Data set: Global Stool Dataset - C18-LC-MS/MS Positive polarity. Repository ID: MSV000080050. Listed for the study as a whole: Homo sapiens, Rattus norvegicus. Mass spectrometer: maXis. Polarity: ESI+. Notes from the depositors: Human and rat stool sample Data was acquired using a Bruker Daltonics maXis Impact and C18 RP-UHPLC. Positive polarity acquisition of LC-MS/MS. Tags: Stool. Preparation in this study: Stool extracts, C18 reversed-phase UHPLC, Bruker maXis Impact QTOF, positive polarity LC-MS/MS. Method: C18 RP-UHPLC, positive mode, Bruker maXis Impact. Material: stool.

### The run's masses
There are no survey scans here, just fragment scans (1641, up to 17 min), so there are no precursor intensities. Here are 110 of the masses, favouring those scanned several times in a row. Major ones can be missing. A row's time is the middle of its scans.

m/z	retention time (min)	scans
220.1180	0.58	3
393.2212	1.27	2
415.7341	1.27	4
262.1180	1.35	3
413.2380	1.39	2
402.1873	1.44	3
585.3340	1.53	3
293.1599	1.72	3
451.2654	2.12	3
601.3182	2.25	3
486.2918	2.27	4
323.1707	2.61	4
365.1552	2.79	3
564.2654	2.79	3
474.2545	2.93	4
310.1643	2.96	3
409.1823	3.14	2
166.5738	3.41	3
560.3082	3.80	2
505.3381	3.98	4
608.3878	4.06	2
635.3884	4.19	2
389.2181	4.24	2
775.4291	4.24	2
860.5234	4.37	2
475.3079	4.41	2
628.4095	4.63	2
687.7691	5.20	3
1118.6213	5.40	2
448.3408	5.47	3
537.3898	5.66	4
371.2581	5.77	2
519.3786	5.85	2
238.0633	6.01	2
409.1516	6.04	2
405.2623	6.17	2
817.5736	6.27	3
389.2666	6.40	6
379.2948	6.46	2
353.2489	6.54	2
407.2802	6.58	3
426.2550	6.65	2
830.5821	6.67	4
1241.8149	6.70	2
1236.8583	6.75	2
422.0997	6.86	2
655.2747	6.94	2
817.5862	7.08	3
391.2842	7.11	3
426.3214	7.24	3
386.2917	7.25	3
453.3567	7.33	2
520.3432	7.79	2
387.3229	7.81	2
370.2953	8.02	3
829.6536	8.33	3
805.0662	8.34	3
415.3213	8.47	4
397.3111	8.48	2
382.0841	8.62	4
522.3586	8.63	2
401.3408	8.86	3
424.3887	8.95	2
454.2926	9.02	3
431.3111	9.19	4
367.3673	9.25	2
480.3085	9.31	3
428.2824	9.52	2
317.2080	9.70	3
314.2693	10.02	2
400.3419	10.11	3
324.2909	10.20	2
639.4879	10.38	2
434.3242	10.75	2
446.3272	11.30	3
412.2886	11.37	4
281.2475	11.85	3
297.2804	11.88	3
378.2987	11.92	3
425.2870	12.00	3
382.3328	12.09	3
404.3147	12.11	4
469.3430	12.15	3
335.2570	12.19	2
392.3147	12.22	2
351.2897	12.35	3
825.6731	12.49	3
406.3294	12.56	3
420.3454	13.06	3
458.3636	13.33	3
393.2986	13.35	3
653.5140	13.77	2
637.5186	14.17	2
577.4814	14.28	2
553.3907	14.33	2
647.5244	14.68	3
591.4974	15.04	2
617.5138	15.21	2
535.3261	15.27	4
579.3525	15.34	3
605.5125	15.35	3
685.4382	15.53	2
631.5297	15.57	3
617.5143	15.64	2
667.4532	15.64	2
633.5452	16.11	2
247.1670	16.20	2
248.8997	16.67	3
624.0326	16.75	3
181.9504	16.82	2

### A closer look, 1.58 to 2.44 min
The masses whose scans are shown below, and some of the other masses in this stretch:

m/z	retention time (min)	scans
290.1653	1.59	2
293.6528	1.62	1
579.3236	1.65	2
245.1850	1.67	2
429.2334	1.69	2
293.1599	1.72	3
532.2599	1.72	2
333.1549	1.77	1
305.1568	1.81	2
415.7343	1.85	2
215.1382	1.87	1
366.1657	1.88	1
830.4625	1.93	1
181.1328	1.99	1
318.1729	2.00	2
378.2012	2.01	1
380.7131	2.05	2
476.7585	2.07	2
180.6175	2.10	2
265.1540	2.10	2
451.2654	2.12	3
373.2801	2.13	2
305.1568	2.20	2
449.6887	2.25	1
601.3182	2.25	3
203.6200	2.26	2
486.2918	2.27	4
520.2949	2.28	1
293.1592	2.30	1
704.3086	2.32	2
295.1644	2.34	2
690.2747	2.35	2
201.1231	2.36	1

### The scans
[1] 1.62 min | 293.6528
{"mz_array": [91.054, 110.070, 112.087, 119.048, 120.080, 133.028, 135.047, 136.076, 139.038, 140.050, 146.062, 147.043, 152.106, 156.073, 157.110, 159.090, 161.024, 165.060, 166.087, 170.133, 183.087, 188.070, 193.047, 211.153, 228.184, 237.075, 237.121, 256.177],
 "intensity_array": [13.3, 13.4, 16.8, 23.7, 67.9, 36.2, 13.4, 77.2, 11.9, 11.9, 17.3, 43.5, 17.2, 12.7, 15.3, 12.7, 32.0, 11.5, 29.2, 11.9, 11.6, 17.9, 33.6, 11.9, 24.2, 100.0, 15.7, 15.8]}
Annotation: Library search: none. Formula: undetermined.

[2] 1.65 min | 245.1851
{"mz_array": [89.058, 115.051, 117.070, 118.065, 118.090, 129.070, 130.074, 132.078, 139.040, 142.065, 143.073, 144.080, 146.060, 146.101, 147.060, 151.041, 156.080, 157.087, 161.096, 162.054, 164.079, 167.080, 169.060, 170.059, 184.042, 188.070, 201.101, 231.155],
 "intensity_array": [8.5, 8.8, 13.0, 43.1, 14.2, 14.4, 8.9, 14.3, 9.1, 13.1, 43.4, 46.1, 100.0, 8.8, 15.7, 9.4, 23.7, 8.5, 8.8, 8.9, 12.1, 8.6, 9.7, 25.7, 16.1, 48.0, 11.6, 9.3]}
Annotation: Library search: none. Formula: undetermined. Low-mass fragments fit 89.058 C4H9O2+.

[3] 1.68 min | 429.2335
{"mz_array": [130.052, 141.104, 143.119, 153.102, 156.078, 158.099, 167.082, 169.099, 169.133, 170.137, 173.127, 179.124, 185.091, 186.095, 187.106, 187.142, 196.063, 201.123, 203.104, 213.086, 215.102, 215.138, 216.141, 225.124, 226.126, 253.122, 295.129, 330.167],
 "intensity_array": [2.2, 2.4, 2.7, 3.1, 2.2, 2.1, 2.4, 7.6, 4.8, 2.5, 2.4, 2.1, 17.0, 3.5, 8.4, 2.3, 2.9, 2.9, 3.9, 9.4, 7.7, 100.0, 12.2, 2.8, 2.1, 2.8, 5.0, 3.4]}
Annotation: Likely formula C19H32N4O7 ([M+H]+, ion C19H33N4O7+). Likely class: Polypeptides.
Fragment ions:
- 295.129 C14H19N2O5+
- 215.138 C10H19N2O3+
- 215.102 C9H15N2O4+
- 213.086 C9H13N2O4+
- 187.106 C8H15N2O3+
- 185.091 C8H13N2O3+
- 169.133 C9H17N2O+
Chance of each structure for C19H32N4O7 [M+H]+:
- CC(C)C(N)C(=O)NC(CC(=O)O)C(=O)N1CCCC1C(=O)NC(C(=O)O)C(C)C (in silico) 0.16
- not listed 0.84

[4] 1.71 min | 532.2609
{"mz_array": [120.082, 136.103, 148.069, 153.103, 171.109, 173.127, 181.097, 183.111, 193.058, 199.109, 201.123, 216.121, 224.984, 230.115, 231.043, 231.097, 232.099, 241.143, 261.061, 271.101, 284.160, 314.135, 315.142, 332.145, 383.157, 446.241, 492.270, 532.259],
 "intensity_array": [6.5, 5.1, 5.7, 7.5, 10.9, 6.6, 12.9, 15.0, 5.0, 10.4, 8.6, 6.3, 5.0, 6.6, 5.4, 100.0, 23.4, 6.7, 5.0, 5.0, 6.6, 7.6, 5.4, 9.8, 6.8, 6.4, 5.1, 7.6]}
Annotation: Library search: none. Formula: undetermined. Low-mass fragments fit 153.103 C8H13N2O+, 120.082 C8H10N+.

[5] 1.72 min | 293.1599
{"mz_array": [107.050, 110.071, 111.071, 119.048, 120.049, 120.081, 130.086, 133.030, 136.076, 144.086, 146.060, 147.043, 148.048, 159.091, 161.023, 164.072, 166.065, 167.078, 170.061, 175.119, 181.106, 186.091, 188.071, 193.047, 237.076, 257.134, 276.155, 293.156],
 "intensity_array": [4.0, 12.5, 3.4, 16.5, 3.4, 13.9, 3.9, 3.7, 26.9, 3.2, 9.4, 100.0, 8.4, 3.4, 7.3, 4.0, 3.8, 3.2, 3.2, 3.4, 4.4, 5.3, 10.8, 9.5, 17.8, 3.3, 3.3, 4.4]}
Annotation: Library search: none. Formula: undetermined. Low-mass fragments fit 136.076 C8H10NO+, 120.081 C8H10N+.

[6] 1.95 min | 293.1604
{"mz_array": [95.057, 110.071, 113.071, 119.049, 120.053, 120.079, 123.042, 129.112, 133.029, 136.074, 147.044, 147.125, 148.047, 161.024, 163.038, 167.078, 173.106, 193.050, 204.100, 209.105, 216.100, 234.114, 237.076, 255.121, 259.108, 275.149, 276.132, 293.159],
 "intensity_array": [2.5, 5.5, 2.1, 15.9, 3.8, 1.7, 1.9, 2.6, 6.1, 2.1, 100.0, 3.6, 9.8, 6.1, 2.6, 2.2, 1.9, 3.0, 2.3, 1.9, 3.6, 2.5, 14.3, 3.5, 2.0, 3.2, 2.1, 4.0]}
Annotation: Likely formula C14H20N4O3 ([M+H]+, ion C14H21N4O3+). Likely class: Cinnamic acids and derivatives.
Fragment ions:
- 293.159 precursor
- 161.024 C9H5O3+
- 147.044 C9H7O2+
- 133.029 C8H5O2+
- 119.049 C8H7O+
- 110.071 C5H8N3+
Chance of each structure for C14H20N4O3 [M+H]+:
- N=C(N)NCC(O)CCNC(=O)C=Cc1ccc(O)cc1 0.27
- NC(N)=NCCC(O)CNC(=O)C=Cc1ccc(O)cc1 0.04
- not listed 0.69

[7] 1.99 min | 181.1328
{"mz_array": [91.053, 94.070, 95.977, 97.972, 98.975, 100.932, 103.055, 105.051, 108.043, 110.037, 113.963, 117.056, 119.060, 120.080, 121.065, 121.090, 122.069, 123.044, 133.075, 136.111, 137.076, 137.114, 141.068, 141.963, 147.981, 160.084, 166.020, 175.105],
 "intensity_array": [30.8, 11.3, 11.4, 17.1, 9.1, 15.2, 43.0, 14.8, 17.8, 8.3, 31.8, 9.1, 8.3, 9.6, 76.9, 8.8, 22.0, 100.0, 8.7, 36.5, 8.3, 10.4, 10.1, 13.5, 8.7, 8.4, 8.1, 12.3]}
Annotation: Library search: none. Formula: undetermined. Losses from the precursor: CH3NO to 136.111.

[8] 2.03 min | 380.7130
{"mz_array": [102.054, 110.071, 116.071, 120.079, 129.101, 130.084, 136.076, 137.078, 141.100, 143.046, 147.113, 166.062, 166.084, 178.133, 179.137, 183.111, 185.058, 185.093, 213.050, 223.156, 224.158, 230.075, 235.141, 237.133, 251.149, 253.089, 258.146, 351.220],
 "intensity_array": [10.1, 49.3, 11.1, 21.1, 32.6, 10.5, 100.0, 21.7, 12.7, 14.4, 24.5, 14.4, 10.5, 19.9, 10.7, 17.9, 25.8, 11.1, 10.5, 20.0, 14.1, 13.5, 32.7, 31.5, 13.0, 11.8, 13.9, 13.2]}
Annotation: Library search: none. Formula: undetermined. Low-mass fragments fit 116.071 C5H10NO2+, 102.054 C4H8NO2+.

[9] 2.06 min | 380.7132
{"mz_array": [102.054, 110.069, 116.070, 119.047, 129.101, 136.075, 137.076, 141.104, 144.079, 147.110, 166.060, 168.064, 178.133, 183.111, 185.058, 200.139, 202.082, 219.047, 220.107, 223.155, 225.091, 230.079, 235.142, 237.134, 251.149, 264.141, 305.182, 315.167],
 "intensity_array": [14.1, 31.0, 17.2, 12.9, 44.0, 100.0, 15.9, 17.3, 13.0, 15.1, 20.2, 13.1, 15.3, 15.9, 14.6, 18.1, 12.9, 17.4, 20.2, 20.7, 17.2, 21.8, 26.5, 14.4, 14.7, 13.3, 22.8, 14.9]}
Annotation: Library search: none. Formula: undetermined. Low-mass fragments fit 116.070 C5H10NO2+, 102.054 C4H8NO2+.

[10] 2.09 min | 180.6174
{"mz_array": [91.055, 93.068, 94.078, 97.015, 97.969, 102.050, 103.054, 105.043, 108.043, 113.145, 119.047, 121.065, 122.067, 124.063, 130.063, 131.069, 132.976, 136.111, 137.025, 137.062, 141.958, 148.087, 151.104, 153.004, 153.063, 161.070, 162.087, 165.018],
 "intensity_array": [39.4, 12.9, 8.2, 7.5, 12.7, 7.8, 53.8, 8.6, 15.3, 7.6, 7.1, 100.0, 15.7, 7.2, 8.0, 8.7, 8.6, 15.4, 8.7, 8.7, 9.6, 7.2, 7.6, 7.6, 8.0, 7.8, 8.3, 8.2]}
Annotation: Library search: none. Formula: undetermined.

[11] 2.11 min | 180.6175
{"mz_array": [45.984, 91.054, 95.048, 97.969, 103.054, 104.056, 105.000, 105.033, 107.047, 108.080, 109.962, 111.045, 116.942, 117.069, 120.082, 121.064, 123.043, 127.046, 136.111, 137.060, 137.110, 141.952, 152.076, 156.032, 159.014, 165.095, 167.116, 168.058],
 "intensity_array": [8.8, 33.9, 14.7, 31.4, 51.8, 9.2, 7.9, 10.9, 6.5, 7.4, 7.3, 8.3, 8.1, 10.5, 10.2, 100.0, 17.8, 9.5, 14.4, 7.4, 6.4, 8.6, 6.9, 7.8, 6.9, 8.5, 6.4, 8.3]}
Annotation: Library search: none. Formula: undetermined.

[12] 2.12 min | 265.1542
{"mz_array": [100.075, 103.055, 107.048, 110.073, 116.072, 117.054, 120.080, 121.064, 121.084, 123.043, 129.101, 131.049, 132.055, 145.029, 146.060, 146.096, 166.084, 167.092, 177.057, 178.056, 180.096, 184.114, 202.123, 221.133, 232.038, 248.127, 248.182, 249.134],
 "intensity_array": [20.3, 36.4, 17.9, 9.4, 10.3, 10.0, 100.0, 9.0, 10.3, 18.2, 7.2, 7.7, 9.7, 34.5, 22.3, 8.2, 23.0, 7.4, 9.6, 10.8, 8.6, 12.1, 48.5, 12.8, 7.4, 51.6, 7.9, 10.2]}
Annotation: Likely formula C14H20N2O3 ([M+H]+, ion C14H21N2O3+). Likely class: Carboxylic acids and derivatives.
Fragment ions:
- 248.127 C14H18NO3+
- 202.123 C13H16NO+
- 146.096 C10H12N+
- 146.060 C9H8NO+
- 145.029 C9H5O2+
- 131.049 C9H7O+
- 129.101 C6H13N2O+
- 123.043 C7H7O2+
- 121.064 C8H9O+
- 120.080 C8H10N+
- 117.054 C5H9O3+
- 116.072 C5H10NO2+
- 107.048 C7H7O+
- 103.055 C8H7+
- 100.075 C5H10NO+
Chance of each structure for C14H20N2O3 [M+H]+:
- 2-(5-aminopentanoylamino)-3-phenylpropanoic acid, NCCCCC(=O)NC(Cc1ccccc1)C(=O)O 0.20
- 2-(4-aminopentanoylamino)-3-phenylpropanoic acid, CC(N)CCC(=O)NC(Cc1ccccc1)C(=O)O 0.12
- 2-[(4-amino-2-methylbutanoyl)amino]-3-phenylpropanoic acid, CC(CCN)C(=O)NC(Cc1ccccc1)C(=O)O 0.04
- not listed 0.64

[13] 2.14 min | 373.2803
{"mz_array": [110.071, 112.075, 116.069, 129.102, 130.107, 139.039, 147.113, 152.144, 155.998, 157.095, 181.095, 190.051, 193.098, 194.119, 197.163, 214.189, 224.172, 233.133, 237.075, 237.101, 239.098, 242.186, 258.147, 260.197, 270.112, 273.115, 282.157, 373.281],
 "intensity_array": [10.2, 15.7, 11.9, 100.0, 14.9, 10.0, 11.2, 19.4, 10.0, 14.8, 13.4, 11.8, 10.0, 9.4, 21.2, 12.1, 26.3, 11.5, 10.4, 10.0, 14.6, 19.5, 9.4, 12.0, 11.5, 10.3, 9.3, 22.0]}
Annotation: Ion formula C18H37N4O4+; adduct and structure open. A better scan would help confirm this.
Fragment ions:
- 373.281 precursor
- 260.197 C12H26N3O3+
- 242.186 C12H24N3O2+
- 197.163 C11H21N2O+
- 193.098 C10H13N2O2+
- 190.051 C10H8NO3+
- 152.144 C10H18N+
- 147.113 C6H15N2O2+
- 139.039 C7H7O3+
- 129.102 C6H13N2O+
- 112.075 C6H10NO+
- 110.071 C5H8N3+
Chance of each structure for C18H36N4O4 [M+H]+:
- Lys-Leu-Leu, CC(C)CC(NC(=O)C(CC(C)C)NC(=O)C(N)CCCCN)C(=O)O 0.12
- Lys-Leu-Ile, CCC(C)C(NC(=O)C(CC(C)C)NC(=O)C(N)CCCCN)C(=O)O 0.12
- Lys-Ile-Ile, CCC(C)C(NC(=O)C(NC(=O)C(N)CCCCN)C(C)CC)C(=O)O 0.06
- Leu-Lys-Leu, CC(C)CC(N)C(=O)NC(CCCCN)C(=O)NC(CC(C)C)C(=O)O 0.06
- Lys-Ile-Leu, CCC(C)C(NC(=O)C(N)CCCCN)C(=O)NC(CC(C)C)C(=O)O 0.06
- not listed 0.58

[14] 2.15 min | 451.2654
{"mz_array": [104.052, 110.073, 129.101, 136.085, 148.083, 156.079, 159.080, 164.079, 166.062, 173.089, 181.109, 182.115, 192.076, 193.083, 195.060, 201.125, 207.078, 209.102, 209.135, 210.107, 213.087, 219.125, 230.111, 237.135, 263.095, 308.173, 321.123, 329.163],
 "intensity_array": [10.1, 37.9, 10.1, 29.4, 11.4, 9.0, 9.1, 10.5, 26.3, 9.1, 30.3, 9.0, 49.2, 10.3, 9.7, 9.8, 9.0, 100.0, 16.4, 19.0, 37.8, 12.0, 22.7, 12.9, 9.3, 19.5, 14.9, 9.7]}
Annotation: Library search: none. Formula: undetermined.

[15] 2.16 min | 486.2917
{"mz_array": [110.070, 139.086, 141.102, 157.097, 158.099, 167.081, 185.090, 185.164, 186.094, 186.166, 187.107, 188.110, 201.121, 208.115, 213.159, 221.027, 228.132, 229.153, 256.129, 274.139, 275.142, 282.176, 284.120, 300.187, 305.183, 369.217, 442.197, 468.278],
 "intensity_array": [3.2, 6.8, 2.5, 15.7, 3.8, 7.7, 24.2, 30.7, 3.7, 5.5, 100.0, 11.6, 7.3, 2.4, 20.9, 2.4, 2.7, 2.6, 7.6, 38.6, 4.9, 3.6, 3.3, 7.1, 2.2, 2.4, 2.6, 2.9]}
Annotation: Likely formula C22H39N5O7 ([M+H]+, ion C22H40N5O7+). Likely class: Polypeptides.
Fragment ions:
- 300.187 C9H26N5O6+
- 274.139 C11H20N3O5+
- 256.129 C11H18N3O4+
- 213.159 C11H21N2O2+
- 187.107 C8H15N2O3+
- 185.164 C10H21N2O+
- 167.081 C8H11N2O2+
- 157.097 C7H13N2O2+
- 139.086 C7H11N2O+

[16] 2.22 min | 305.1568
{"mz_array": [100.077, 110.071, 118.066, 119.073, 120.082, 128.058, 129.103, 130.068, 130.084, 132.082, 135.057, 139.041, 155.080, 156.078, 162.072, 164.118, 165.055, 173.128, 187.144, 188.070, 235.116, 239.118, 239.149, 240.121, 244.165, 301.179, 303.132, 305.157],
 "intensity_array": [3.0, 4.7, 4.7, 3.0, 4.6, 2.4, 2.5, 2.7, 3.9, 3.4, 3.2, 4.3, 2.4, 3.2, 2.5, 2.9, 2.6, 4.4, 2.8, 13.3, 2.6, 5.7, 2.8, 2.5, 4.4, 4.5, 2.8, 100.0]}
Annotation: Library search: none. Formula: undetermined. Low-mass fragments fit 129.103 C6H13N2O+, 120.082 C8H10N+, 118.066 C8H8N+.

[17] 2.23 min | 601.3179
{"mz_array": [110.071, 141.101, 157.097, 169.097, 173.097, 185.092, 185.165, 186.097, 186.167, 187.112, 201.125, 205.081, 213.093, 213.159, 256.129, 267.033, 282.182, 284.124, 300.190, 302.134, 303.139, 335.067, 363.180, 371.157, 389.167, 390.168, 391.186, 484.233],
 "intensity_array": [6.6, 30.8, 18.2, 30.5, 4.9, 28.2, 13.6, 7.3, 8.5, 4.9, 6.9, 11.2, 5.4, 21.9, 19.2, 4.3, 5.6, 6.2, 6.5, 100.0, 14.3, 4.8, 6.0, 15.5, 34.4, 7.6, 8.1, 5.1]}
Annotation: Likely formula C26H44N6O10 ([M+H]+, ion C26H45N6O10+). Likely class: Polypeptides.
Fragment ions:
- 391.186 C20H27N2O6+
- 389.167 C15H25N4O8+
- 371.157 C15H23N4O7+
- 302.134 C12H20N3O6+
- 300.190 C14H26N3O4+
- 284.124 C12H18N3O5+
- 256.129 C11H18N3O4+
- 213.159 C11H21N2O2+
- 187.112 C13H15O+
- 185.165 C10H21N2O+
- 185.092 C8H13N2O3+
- 173.097 C12H13O+
- 169.097 C8H13N2O2+
- 157.097 C7H13N2O2+
- 141.101 C7H13N2O+
- 110.071 C5H8N3+

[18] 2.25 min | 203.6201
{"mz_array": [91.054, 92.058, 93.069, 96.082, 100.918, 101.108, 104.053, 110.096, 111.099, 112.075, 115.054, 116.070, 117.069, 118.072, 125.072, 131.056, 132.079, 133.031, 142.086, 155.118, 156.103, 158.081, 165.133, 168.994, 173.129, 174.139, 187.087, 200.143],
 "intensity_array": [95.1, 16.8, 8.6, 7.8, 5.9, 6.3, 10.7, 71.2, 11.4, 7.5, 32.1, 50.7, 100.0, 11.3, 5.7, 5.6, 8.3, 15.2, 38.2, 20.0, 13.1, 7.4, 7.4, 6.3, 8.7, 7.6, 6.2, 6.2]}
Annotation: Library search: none. Formula: undetermined.

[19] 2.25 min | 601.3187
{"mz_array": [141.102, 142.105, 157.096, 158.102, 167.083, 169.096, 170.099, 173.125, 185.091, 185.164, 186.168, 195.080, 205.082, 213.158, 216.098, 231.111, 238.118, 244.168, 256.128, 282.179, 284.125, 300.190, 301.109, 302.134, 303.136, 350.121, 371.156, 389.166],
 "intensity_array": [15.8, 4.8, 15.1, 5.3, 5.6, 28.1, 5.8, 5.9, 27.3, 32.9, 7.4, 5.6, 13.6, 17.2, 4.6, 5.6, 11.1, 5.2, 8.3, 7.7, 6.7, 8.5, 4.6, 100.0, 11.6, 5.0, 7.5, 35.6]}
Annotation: Likely formula C26H44N6O10 ([M+H]+, ion C26H45N6O10+). Likely class: Polypeptides.
Fragment ions:
- 389.166 C15H25N4O8+
- 371.156 C15H23N4O7+
- 302.134 C12H20N3O6+
- 300.190 C14H26N3O4+
- 256.128 C11H18N3O4+
- 238.118 C11H16N3O3+
- 216.098 C8H14N3O4+
- 195.080 C14H11O+
- 185.164 C10H21N2O+
- 185.091 C8H13N2O3+
- 169.096 C8H13N2O2+
- 167.083 C8H11N2O2+
- 157.096 C7H13N2O2+
- 141.102 C7H13N2O+

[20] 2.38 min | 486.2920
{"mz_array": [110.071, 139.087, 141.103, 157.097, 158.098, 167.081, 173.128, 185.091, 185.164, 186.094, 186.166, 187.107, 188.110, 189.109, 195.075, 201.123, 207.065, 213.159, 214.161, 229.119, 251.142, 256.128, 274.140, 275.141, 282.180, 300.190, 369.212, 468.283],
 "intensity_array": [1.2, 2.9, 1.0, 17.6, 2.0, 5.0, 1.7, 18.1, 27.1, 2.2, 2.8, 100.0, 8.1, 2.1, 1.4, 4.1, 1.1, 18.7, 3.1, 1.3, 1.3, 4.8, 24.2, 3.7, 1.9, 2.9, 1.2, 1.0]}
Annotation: Likely formula C22H39N5O7 ([M+H]+, ion C22H40N5O7+). Likely class: Polypeptides.
Fragment ions:
- 274.140 C11H20N3O5+
- 256.128 C11H18N3O4+
- 213.159 C11H21N2O2+
- 201.123 C9H17N2O3+
- 187.107 C8H15N2O3+
- 185.164 C10H21N2O+
- 185.091 C8H13N2O3+
- 167.081 C8H11N2O2+
- 157.097 C7H13N2O2+

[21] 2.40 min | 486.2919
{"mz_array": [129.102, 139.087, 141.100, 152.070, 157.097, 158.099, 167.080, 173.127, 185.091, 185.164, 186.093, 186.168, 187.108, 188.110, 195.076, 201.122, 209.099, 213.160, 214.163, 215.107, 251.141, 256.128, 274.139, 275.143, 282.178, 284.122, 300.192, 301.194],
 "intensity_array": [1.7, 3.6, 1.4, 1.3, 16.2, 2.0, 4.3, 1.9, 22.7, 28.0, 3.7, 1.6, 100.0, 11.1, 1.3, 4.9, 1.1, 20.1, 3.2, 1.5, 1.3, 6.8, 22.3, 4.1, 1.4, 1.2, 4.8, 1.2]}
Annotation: Likely formula C22H39N5O7 ([M+H]+, ion C22H40N5O7+). Likely class: Polypeptides.
Fragment ions:
- 300.192 C14H26N3O4+
- 274.139 C11H20N3O5+
- 256.128 C11H18N3O4+
- 213.160 C11H21N2O2+
- 201.122 C9H17N2O3+
- 187.108 C8H15N2O3+
- 185.164 C10H21N2O+
- 185.091 C8H13N2O3+
- 167.080 C8H11N2O2+
- 157.097 C7H13N2O2+

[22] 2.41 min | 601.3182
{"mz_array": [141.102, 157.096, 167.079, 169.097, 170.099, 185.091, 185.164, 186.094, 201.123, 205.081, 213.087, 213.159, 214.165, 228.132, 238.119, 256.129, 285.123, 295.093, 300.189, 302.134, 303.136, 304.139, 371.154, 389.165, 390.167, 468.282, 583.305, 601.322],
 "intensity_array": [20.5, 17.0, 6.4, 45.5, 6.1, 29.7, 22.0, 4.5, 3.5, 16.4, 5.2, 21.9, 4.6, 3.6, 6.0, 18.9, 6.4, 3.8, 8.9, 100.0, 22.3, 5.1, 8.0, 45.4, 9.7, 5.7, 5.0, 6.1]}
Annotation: Likely formula C26H44N6O10 ([M+H]+, ion C26H45N6O10+). Likely class: Polypeptides.
Fragment ions:
- 601.322 precursor
- 583.305 C26H43N6O9+
- 302.134 C12H20N3O6+
- 285.123 C16H17N2O3+
- 256.129 C11H18N3O4+
- 238.119 C11H16N3O3+
- 213.159 C11H21N2O2+
- 205.081 C7H13N2O5+
- 185.164 C10H21N2O+
- 185.091 C8H13N2O3+
- 169.097 C8H13N2O2+
- 157.096 C7H13N2O2+
- 141.102 C7H13N2O+

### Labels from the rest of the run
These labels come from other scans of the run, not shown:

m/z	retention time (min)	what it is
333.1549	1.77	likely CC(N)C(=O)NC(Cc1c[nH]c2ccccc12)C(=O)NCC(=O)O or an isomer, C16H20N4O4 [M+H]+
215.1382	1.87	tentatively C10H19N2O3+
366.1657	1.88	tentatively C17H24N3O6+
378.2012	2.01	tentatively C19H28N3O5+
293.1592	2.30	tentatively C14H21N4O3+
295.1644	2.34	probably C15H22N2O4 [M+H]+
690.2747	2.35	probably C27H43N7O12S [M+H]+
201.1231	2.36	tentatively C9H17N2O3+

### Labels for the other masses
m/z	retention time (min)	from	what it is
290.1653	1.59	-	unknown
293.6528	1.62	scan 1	unknown
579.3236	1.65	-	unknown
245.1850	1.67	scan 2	unknown
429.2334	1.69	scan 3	probably C19H32N4O7 [M+H]+
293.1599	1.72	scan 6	probably C14H20N4O3 [M+H]+
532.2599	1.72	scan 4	unknown
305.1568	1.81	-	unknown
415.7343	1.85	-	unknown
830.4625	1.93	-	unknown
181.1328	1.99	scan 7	unknown
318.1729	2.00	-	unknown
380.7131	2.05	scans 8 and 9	unknown
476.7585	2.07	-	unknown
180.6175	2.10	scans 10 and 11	unknown
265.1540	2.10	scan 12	probably C14H20N2O3 [M+H]+
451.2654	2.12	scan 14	unknown
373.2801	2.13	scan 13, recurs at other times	probably C18H37N4O4+ (perhaps background, or a peak's tail)
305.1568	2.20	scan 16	unknown
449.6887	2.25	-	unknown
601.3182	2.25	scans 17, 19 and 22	probably C26H44N6O10 [M+H]+
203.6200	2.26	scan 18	unknown
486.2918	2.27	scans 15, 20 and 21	probably C22H39N5O7 [M+H]+
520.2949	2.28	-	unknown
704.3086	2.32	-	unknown